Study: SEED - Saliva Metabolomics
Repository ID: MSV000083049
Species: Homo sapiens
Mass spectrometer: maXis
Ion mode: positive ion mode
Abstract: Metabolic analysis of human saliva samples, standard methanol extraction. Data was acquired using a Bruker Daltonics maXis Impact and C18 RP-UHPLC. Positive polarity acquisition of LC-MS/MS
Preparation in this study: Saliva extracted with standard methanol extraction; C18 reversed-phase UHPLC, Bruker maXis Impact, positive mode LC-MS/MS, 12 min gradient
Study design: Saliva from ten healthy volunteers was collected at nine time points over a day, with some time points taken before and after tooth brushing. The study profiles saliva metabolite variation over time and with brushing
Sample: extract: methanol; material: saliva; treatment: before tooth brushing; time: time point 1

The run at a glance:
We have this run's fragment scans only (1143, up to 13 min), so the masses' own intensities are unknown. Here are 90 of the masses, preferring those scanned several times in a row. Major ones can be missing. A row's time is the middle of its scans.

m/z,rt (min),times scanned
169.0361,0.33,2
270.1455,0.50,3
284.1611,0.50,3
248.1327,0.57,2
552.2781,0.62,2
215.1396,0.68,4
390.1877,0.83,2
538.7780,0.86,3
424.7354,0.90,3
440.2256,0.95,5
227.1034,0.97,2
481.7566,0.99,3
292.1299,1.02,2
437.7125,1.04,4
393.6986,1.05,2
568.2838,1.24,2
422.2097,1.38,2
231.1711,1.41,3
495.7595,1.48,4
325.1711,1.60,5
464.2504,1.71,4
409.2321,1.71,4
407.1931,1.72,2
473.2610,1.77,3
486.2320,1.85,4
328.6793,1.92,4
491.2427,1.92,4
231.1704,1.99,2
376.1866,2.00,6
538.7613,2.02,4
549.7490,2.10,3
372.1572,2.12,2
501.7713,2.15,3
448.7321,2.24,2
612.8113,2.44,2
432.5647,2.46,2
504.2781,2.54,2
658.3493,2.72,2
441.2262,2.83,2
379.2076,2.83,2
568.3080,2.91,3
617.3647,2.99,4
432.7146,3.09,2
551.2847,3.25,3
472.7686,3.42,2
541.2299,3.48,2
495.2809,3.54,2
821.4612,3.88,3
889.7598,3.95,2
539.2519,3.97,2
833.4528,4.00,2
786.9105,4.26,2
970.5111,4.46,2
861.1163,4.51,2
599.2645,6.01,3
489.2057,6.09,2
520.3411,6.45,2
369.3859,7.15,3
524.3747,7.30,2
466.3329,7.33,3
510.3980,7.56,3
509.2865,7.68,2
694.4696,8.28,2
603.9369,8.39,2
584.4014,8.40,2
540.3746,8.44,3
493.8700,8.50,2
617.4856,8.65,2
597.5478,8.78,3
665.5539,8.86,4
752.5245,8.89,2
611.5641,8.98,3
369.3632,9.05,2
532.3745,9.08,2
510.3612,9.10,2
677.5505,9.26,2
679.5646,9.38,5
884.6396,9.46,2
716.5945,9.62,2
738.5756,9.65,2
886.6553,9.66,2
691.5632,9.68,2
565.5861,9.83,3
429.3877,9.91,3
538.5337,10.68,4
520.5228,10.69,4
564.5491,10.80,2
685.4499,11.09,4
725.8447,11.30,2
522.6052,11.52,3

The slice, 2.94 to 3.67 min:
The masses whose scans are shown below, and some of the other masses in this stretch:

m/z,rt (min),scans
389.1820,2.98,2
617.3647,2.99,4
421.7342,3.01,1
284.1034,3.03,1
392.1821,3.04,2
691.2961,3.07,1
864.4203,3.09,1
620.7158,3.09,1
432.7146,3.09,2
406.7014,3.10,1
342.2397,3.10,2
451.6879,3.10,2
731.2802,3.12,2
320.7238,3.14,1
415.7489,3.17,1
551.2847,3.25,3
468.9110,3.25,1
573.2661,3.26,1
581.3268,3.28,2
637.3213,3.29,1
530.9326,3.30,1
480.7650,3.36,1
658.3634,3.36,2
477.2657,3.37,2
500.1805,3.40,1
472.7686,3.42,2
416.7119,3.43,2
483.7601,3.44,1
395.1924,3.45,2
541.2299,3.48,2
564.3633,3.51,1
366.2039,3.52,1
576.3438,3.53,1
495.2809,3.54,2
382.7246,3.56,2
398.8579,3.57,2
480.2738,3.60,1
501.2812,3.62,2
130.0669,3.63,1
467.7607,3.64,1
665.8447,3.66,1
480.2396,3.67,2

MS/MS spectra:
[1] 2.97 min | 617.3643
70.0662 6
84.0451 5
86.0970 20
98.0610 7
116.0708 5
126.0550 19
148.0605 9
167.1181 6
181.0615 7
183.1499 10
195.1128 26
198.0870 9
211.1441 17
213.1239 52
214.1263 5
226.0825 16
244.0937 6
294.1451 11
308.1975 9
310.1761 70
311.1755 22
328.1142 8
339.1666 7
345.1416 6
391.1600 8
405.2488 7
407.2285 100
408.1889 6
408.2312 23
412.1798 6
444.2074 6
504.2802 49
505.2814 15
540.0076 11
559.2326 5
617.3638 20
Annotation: Small ions: 98.0610 C5H8NO+, 86.0970 C5H12N+, 84.0451 C4H6NO+, 70.0662 C4H8N+.

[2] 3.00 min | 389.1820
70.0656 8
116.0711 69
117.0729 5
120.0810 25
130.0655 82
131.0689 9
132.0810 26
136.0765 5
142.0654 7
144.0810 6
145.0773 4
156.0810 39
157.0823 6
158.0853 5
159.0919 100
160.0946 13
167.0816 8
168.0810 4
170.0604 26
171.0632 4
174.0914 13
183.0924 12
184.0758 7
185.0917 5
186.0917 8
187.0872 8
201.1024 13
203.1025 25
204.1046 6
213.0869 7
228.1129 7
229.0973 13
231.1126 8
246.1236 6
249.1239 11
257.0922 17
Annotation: Likely NC(Cc1c[nH]c2ccccc12)C(=O)NC(CO)C(=O)N1CCCC1C(=O)O or a close isomer (C19H24N4O5, [M+H]+).
Peak formulas, by exact mass:
- 249.1239 C13H17N2O3+
- 187.0872 C11H11N2O+
- 186.0917 C12H12NO+
- 183.0924 C12H11N2+
- 170.0604 C11H8NO+
- 167.0816 C8H11N2O2+
- 159.0919 C10H11N2+
- 156.0810 C11H10N+
- 144.0810 C10H10N+
- 142.0654 C10H8N+
- 136.0765 C8H10NO+
- 132.0810 C9H10N+
- 130.0655 C9H8N+
- 120.0810 C8H10N+
- 116.0711 C5H10NO2+
- 70.0656 C4H8N+

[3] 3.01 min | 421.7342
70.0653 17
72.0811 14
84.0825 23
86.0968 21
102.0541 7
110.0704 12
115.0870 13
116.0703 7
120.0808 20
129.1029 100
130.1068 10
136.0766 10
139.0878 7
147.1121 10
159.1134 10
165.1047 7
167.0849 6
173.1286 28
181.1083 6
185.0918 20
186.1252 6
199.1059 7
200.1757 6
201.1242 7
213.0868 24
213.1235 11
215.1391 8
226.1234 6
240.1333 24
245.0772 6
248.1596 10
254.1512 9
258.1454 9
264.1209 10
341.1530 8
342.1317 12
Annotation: Small ions: 139.0878 C7H11N2O+, 136.0766 C8H10NO+, 129.1029 C6H13N2O+, 120.0808 C8H10N+, 115.0870 C5H11N2O+, 86.0968 C5H12N+, 72.0811 C4H10N+, 70.0653 C4H8N+.

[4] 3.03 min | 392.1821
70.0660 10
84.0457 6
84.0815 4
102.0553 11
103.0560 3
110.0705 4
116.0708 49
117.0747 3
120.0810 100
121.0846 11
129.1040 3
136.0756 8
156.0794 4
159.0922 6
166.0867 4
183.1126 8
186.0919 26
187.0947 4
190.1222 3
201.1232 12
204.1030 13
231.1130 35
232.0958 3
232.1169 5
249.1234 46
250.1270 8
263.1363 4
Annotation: Likely Glu-Phe-Pro, NC(CCC(=O)O)C(=O)NC(Cc1ccccc1)C(=O)N1CCCC1C(=O)O or a close isomer (C19H25N3O6, [M+H]+). Class: Carboxylic acids and derivatives.
Peak formulas, by exact mass:
- 204.1030 C12H14NO2+
- 186.0919 C12H12NO+
- 159.0922 C10H11N2+
- 136.0756 C8H10NO+
- 120.0810 C8H10N+
- 116.0708 C5H10NO2+
- 102.0553 C4H8NO2+
- 84.0815 C5H10N+
- 84.0457 C4H6NO+
- 70.0660 C4H8N+

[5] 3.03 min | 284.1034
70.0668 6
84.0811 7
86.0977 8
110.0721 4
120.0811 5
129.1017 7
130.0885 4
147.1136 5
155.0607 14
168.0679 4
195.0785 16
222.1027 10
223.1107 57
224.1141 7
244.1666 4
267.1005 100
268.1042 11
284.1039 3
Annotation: Tentative composition C15H14N3O3+.

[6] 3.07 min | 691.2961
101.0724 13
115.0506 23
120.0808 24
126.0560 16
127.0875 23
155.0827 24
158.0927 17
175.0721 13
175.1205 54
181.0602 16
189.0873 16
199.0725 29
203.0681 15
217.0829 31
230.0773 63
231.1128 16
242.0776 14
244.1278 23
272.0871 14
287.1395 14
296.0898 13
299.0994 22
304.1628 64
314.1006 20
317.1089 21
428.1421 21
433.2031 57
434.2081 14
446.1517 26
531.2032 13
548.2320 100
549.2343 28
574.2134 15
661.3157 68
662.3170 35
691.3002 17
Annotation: Small ions: 158.0927 C6H12N3O2+, 155.0827 C7H11N2O2+, 127.0875 C6H11N2O+, 126.0560 C6H8NO2+, 120.0808 C8H10N+, 115.0506 C4H7N2O2+.

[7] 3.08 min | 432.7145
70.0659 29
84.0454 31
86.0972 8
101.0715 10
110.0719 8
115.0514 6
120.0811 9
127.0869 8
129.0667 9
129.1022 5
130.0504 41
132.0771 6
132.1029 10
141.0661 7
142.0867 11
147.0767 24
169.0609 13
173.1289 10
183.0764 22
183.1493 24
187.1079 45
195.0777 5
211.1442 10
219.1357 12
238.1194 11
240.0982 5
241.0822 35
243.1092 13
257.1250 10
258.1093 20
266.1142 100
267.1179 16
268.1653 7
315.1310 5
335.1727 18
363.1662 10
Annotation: Small ions: 147.0767 C5H11N2O3+, 141.0661 C6H9N2O2+, 132.1029 C6H14NO2+, 130.0504 C5H8NO3+, 129.0667 C5H9N2O2+, 120.0811 C8H10N+, 110.0719 C5H8N3+, 101.0715 C4H9N2O+, 86.0972 C5H12N+, 84.0454 C4H6NO+, 70.0659 C4H8N+.

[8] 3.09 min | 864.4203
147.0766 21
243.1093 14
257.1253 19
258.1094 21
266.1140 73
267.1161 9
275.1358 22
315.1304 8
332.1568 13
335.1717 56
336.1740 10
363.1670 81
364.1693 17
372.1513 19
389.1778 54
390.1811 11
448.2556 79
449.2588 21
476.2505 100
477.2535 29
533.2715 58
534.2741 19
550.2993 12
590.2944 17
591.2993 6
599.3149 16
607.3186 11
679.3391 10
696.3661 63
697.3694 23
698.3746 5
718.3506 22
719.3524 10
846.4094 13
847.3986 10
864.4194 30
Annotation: Tentative composition C37H58N11O13+.
Ranked candidates for C37H57N11O13 [M+H]+:
- CCC(C)C(NC(=O)C1CCCN1C(=O)C1CCCN1C(=O)CNC(=O)C1CCC(=O)N1)C(=O)NCC(=O)NCC(=O)NC(CCC(N)=O)C(=O)NC(CCC(N)=O)C(=O)O (in silico) (0.07)
- CC(C)CC(NC(=O)C1CCCN1C(=O)C1CCCN1C(=O)CNC(=O)C1CCC(=O)N1)C(=O)NCC(=O)NCC(=O)NC(CCC(N)=O)C(=O)NC(CCC(N)=O)C(=O)O (in silico) (0.03)
- none of these (0.90)
Peak formulas, by exact mass:
- 864.4194 precursor
- 847.3986 C37H55N10O13+
- 718.3506 C27H48N11O12+
- 332.1568 C11H26NO10+
- 275.1358 C10H19N4O5+
- 258.1094 C10H16N3O5+
- 147.0766 C5H11N2O3+

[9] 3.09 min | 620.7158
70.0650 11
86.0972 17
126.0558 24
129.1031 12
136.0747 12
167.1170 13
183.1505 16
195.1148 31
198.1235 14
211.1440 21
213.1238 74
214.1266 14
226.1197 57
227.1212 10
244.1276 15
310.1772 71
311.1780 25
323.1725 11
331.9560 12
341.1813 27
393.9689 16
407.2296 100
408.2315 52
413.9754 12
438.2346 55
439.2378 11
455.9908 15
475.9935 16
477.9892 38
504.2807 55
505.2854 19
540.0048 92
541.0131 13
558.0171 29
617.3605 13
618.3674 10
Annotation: Small ions: 129.1031 C6H13N2O+, 126.0558 C6H8NO2+, 86.0972 C5H12N+, 70.0650 C4H8N+.

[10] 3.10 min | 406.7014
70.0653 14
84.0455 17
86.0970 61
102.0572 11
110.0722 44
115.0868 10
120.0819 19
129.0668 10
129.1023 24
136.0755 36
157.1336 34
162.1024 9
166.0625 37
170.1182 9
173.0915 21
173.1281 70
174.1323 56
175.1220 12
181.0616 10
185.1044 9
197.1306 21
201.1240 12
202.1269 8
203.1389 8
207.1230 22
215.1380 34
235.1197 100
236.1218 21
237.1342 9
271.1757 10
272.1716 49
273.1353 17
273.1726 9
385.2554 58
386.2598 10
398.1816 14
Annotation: Small ions: 129.0668 C5H9N2O2+, 120.0819 C8H10N+, 115.0868 C5H11N2O+, 86.0970 C5H12N+, 84.0455 C4H6NO+, 70.0653 C4H8N+.

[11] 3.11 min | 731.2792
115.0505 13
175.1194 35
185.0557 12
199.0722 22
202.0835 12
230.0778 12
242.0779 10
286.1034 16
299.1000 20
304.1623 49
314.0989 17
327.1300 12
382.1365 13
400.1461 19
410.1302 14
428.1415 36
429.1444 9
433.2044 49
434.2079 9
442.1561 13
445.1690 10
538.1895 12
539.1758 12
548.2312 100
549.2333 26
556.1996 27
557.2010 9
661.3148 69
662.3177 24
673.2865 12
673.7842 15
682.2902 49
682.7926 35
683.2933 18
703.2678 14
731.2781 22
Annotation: Small ions: 115.0505 C4H7N2O2+.

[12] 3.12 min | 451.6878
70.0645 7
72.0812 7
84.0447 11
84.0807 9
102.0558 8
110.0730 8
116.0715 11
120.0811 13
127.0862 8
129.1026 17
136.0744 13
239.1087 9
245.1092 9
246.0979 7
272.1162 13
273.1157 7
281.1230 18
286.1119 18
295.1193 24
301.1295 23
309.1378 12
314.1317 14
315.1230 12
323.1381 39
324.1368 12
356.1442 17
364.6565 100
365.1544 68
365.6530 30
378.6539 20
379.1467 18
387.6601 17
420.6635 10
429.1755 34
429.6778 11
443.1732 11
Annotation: Small ions: 120.0811 C8H10N+, 116.0715 C5H10NO2+, 102.0558 C4H8NO2+, 84.0807 C5H10N+, 84.0447 C4H6NO+, 72.0812 C4H10N+.

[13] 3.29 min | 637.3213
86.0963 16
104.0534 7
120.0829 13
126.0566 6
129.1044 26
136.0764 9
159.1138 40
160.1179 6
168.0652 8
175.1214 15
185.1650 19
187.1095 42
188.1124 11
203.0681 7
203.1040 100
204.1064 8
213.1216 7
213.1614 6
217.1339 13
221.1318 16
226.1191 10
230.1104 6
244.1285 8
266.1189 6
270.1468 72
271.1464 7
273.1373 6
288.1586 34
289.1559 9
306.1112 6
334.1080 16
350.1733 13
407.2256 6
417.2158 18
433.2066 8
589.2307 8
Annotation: Small ions: 159.1138 C7H15N2O2+, 136.0764 C8H10NO+, 86.0963 C5H12N+.

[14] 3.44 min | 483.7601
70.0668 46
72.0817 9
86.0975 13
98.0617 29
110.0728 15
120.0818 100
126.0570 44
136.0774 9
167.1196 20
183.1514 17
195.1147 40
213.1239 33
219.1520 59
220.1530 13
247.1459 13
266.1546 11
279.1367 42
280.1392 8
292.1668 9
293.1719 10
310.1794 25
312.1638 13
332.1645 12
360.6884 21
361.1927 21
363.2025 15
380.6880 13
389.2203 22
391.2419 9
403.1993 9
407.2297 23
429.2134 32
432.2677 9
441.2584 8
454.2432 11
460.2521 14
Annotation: Small ions: 167.1196 C9H15N2O+, 120.0818 C8H10N+, 86.0975 C5H12N+, 72.0817 C4H10N+.

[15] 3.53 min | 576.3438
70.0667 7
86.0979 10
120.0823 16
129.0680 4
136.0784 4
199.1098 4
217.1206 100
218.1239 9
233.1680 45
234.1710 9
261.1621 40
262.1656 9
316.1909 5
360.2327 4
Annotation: C29H46N5O7+; most likely C29H45N5O7 as [M+H]+. No structure assigned.

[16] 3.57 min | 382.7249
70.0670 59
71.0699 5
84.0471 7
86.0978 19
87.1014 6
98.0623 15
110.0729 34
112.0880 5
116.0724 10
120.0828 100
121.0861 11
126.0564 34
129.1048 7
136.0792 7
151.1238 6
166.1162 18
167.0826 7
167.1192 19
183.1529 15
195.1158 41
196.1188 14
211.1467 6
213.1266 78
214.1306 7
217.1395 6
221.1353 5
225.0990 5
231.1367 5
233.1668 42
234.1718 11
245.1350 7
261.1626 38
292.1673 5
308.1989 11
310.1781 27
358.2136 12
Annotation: Small ions: 167.1192 C9H15N2O+, 167.0826 C8H11N2O2+, 151.1238 C9H15N2+, 126.0564 C6H8NO2+.

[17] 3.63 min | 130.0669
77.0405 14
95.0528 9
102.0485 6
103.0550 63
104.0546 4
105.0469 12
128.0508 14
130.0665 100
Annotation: Small ions: 128.0508 C9H6N+, 103.0550 C8H7+.

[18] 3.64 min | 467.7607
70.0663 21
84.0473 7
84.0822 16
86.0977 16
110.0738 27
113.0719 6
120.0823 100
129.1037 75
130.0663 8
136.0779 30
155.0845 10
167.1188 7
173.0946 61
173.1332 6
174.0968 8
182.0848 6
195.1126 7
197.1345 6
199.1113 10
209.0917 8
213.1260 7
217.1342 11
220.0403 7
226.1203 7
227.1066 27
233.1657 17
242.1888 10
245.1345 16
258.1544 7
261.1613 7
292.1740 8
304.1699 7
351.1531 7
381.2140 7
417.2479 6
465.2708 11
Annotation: Small ions: 173.1332 C13H17+, 167.1188 C9H15N2O+, 130.0663 C9H8N+, 129.1037 C6H13N2O+, 113.0719 C5H9N2O+, 70.0663 C4H8N+.

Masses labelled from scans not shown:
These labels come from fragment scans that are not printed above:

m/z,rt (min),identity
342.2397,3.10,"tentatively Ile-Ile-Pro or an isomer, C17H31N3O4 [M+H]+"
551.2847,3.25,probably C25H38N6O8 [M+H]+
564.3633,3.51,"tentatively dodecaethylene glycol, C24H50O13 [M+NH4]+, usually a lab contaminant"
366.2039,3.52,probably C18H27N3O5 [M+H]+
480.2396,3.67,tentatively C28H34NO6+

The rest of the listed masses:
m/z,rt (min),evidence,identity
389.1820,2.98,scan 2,"likely NC(Cc1c[nH]c2ccccc12)C(=O)NC(CO)C(=O)N1CCCC1C(=O)O or an isomer, C19H24N4O5 [M+H]+"
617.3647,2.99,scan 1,no label
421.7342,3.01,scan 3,no label
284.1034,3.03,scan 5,tentatively C15H14N3O3+
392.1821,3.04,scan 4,"likely Glu-Phe-Pro or an isomer, C19H25N3O6 [M+H]+"
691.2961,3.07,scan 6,no label
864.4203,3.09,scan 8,tentatively C37H58N11O13+
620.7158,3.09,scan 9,no label
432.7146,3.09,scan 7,no label
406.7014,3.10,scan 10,no label
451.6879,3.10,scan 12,no label
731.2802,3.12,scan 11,no label
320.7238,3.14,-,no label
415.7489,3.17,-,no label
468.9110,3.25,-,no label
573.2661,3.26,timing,probably [M+Na]+ of the molecule that gives 551.2847 (C25H38N6O8)
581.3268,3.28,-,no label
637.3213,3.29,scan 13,no label
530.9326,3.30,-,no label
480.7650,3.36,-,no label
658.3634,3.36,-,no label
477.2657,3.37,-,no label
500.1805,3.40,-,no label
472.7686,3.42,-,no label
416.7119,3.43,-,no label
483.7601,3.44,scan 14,no label
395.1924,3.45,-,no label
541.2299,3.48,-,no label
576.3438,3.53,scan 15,probably C29H45N5O7 [M+H]+
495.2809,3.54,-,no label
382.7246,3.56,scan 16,no label
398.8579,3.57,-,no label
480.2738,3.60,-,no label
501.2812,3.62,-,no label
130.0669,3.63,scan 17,no label
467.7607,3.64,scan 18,no label
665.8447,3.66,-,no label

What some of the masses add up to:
- At 3.25 min, 2 masses probably come from one molecule, C25H38N6O8: 551.2847 [M+H]+ and 573.2661 [M+Na]+.